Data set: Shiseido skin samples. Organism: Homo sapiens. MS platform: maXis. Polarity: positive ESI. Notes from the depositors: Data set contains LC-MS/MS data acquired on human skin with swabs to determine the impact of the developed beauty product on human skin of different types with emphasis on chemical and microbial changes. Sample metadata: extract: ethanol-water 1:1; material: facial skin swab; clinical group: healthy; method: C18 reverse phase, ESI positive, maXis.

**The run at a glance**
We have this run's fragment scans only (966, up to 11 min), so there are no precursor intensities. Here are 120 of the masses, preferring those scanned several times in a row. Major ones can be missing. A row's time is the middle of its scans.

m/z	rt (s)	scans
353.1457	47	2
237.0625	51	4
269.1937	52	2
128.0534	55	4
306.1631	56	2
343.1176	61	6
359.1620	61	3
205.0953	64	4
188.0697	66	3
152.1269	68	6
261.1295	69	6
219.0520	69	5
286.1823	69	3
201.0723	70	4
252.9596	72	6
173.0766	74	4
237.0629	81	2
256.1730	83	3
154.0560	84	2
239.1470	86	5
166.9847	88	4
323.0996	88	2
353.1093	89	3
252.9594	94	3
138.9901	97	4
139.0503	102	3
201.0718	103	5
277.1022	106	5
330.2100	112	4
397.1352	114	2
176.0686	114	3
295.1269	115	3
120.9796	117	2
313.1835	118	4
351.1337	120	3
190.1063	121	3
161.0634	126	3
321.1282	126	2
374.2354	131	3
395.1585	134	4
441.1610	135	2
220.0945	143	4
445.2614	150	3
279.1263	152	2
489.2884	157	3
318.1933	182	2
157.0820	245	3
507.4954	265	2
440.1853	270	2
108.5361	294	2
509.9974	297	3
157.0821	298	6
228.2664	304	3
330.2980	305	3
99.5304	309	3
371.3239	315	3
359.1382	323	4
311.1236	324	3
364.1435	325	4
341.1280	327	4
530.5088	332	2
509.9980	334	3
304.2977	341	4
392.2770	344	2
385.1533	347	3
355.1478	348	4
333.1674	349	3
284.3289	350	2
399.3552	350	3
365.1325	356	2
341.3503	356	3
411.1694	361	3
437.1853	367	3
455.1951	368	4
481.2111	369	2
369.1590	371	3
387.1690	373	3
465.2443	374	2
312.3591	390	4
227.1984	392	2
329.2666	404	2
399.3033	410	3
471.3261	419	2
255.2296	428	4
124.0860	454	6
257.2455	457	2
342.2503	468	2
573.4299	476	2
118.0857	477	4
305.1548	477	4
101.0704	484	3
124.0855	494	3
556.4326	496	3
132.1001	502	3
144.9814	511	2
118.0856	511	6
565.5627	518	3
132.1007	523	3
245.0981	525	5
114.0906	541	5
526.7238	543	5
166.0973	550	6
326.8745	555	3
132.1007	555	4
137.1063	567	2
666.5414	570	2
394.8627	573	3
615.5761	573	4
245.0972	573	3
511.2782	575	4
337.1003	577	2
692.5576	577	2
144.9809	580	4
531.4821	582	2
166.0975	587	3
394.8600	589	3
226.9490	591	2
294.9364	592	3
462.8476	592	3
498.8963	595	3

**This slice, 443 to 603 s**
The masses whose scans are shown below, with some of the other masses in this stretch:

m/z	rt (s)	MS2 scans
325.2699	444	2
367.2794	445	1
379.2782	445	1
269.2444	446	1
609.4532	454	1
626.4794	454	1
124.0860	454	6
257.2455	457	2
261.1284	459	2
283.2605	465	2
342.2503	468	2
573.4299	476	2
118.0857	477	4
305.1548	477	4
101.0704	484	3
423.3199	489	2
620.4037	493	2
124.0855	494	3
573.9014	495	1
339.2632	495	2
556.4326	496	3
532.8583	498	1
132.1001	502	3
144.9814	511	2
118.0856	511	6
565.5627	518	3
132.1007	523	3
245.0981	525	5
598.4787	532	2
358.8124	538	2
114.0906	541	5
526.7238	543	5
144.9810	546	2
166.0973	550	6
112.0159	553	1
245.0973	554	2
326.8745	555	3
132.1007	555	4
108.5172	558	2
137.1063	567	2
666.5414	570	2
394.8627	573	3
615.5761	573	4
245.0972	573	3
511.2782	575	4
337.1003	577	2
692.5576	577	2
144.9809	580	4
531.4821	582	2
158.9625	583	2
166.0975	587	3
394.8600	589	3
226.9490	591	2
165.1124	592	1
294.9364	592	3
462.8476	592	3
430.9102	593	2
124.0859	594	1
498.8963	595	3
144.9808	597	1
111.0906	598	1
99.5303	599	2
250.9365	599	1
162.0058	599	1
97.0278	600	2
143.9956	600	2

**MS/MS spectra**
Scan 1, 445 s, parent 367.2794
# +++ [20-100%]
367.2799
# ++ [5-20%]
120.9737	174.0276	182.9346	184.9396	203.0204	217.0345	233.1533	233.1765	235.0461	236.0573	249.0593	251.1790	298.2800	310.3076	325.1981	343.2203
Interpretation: Best ion formula, uncertain: C20H40NaO4+. This ion alone may not settle the call.

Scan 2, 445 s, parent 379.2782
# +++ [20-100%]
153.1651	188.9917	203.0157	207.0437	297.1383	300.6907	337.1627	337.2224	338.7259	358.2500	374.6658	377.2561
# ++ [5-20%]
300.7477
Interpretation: Best ion formula, uncertain: C21H40NaO4+. This ion alone may not settle the call.

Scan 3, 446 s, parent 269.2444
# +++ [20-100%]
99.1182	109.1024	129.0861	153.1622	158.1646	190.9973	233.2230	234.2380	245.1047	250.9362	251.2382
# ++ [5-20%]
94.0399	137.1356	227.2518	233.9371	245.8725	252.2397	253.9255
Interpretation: Ion formula C17H33O2+; adduct and structure open. A better scan would help confirm this.

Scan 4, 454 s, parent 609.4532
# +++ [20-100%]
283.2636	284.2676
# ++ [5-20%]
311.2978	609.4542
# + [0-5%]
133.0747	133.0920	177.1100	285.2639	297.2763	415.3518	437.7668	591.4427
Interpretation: Tentatively CCCCCCCCCCCCCCCC(=O)OCCOCCOCCOCCOCCOCCOCCOCCO or a related isomer (C32H64O10, [M+H]+). A better scan would help confirm this.
Annotated peaks:
- m/z 609.4542 C32H65O10+ precursor
- m/z 311.2978 C20H39O2+
- m/z 283.2636 C18H35O2+

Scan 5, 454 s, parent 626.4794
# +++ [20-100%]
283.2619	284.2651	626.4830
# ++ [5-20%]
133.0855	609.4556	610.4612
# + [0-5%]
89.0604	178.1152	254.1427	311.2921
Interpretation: Comes out with scan 4, and together they fit one molecule, C32H64O10, as [M+H]+ there and [M+NH4]+ here. Likely CCCCCCCCCCCCCCCC(=O)OCCOCCOCCOCCOCCOCCOCCOCCO or a close isomer (C32H64O10, [M+NH4]+).
Annotated peaks:
- m/z 626.4830 C32H68NO10+ precursor
- m/z 609.4556 C32H65O10+ (NH3 lost)
- m/z 283.2619 C18H35O2+
- m/z 133.0855 C6H13O3+

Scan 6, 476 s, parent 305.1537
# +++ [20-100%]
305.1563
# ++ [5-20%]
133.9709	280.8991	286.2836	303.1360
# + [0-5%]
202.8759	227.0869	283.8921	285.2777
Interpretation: Best ion formula, uncertain: C16H22ClN4+.

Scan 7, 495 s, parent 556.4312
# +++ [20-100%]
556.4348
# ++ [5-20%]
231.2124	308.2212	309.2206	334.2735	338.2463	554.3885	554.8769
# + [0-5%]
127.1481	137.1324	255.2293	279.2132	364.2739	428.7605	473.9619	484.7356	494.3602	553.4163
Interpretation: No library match. No confident formula. Low-mass fragments fit 127.1481 C9H19+.

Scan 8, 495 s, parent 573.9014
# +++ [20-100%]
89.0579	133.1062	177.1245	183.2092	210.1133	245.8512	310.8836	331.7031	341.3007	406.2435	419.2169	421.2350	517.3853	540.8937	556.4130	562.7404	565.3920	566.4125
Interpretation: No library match. No confident formula. Low-mass fragments fit 89.0579 C4H9O2+. Possible markers: 89.0579 (polyethylene glycol unit).

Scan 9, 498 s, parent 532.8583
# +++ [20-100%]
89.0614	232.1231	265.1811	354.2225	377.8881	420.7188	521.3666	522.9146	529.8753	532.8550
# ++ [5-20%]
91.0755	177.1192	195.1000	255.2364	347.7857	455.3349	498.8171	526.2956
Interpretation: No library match. No confident formula. Low-mass fragments fit 91.0755 C4H11O2+, 89.0614 C4H9O2+. Possible markers: 89.0614 (polyethylene glycol unit).

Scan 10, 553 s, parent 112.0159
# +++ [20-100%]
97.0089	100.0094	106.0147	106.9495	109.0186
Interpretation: Ion formula CH7NO3P+; adduct and structure open. Much of the strong signal is not assigned to this ion.

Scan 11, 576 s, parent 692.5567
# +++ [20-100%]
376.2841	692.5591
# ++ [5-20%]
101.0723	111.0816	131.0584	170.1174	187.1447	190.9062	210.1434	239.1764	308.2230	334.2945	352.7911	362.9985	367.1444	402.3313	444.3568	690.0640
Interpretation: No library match. No confident formula. Low-mass fragments fit 101.0723 C4H9N2O+.

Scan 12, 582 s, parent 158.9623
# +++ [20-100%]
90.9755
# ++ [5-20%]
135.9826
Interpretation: Likely salt cluster ion. A better scan would help confirm this.

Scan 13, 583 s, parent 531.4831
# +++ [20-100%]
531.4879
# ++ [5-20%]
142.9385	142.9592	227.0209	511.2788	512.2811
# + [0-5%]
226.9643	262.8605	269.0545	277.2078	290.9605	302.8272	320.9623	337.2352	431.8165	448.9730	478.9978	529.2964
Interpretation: Ion formula C32H64N2NaO2+; adduct and structure open. This ion alone may not settle the call.

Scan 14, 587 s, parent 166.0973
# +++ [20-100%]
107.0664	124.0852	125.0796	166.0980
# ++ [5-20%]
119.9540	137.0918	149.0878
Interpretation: Best ion formula, uncertain: C8H12N3O+. A better scan would help confirm this.

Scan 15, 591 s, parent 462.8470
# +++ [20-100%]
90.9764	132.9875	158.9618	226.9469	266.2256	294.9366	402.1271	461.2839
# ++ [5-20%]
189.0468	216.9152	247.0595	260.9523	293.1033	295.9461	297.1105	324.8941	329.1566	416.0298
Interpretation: Likely inorganic or metal-containing ion. A better scan would help confirm this.

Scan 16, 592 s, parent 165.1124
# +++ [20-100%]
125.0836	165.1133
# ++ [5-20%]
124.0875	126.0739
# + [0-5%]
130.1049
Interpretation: Ion formula C8H13N4+; adduct and structure open. A better scan would help confirm this.
Annotated peaks:
- m/z 165.1133 C8H13N4+ precursor
- m/z 125.0836 C5H9N4+ (C3H4 lost)
- m/z 124.0875 C6H10N3+ (C2H3N lost)

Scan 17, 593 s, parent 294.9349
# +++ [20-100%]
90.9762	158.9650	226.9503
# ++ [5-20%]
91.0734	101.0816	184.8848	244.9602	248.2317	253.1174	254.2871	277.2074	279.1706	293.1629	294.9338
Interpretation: Likely inorganic or metal-containing ion.

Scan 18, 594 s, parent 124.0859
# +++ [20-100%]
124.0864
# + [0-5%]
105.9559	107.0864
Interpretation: Best ion formula, uncertain: C6H10N3+. A better scan would help confirm this.

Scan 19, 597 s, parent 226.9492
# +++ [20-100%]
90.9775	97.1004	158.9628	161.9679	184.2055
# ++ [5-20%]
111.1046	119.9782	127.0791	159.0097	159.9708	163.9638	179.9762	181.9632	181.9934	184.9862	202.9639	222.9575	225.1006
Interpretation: Likely salt cluster ion. A better scan would help confirm this.

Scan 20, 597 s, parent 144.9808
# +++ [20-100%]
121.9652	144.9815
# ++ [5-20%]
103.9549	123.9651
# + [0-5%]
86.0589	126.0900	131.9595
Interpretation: Likely inorganic or metal-containing ion.

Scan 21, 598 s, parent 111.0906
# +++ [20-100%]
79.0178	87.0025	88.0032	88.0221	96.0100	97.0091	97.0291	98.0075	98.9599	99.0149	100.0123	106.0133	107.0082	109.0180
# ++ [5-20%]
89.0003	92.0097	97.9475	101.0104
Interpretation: Best ion formula, uncertain: C6H11N2+. Much of the strong signal is not assigned to this ion.

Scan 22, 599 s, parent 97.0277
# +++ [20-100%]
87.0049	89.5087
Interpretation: Best ion formula, uncertain: C5H5O2+. A better scan would help confirm this.

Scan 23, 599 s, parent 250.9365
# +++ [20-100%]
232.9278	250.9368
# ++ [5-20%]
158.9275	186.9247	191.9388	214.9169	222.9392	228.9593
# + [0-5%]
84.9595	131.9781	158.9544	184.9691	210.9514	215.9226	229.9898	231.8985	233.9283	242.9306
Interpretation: Best ion formula, uncertain: C4H5NaO7PS+. A better scan would help confirm this.
Annotated peaks:
- m/z 250.9368 C4H5NaO7PS+ precursor
- m/z 232.9278 C4H3NaO6PS+ (H2O lost)
- m/z 186.9247 C3HNaO4PS+ (CH2O2 + H2O lost)
- m/z 158.9275 C2HNaO3PS+ (C2H4O4 lost)

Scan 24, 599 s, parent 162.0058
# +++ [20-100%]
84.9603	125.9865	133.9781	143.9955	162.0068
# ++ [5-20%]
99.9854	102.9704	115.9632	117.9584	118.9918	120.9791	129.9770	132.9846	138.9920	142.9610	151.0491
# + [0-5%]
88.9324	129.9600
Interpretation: Likely inorganic or metal-containing ion. A better scan would help confirm this.

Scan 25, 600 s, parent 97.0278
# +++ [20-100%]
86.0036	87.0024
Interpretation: Best ion formula, uncertain: C5H5O2+. A better scan would help confirm this.

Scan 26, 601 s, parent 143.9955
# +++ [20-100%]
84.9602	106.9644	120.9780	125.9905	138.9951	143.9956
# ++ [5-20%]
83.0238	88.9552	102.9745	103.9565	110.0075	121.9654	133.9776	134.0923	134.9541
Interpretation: Likely inorganic or metal-containing ion.

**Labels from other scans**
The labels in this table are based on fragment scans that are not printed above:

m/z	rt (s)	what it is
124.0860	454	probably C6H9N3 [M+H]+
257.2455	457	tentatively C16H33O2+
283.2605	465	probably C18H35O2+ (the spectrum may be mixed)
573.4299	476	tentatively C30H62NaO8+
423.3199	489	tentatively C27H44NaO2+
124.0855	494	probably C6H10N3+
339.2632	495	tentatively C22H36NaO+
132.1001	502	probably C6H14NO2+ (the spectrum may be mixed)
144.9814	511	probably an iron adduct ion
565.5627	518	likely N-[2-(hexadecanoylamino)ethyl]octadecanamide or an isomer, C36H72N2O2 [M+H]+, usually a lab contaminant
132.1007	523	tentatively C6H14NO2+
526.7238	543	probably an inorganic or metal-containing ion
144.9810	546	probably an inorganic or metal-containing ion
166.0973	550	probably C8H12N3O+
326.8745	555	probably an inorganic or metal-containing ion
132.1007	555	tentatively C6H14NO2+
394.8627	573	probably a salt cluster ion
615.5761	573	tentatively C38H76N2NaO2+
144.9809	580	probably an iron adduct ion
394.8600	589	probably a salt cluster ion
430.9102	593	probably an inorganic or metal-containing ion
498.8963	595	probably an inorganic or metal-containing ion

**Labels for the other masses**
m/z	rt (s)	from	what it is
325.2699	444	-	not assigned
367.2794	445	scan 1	tentatively C20H40NaO4+
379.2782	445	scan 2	tentatively C21H40NaO4+
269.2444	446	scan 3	probably C17H33O2+
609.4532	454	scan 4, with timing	probably [M+H]+ of the molecule that gives 626.4794 (C32H64O10), usually a lab contaminant
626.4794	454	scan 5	likely CCCCCCCCCCCCCCCC(=O)OCCOCCOCCOCCOCCOCCOCCOCCO or an isomer, C32H64O10 [M+NH4]+, usually a lab contaminant
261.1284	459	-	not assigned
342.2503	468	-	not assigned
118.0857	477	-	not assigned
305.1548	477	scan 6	tentatively C16H22ClN4+
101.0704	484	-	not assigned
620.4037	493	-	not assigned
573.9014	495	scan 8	not assigned
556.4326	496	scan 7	not assigned
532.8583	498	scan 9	not assigned
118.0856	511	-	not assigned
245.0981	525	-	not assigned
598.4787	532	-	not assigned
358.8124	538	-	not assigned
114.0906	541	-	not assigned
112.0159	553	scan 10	probably CH7NO3P+ (the spectrum may be mixed)
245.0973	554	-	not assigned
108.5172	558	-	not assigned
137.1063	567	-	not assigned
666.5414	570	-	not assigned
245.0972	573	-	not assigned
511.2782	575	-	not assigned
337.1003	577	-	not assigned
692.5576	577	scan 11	not assigned
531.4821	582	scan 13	probably C32H64N2NaO2+
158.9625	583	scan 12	probably a salt cluster ion
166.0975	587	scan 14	tentatively C8H12N3O+
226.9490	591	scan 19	probably a salt cluster ion
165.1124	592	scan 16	probably C8H13N4+
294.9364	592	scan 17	probably an inorganic or metal-containing ion
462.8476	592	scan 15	probably an inorganic or metal-containing ion
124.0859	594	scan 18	tentatively C6H10N3+
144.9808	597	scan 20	probably an inorganic or metal-containing ion
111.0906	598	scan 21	tentatively C6H11N2+ (the spectrum may be mixed)
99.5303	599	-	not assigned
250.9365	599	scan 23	tentatively C4H5NaO7PS+
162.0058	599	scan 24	probably an inorganic or metal-containing ion
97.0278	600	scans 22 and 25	tentatively C5H5O2+
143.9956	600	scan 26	probably an inorganic or metal-containing ion

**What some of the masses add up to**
- At 454 s, 2 masses probably come from one molecule, likely CCCCCCCCCCCCCCCC(=O)OCCOCCOCCOCCOCCOCCOCCOCCO or an isomer (C32H64O10), usually a lab contaminant: 626.4794 [M+NH4]+ and 609.4532 [M+H]+.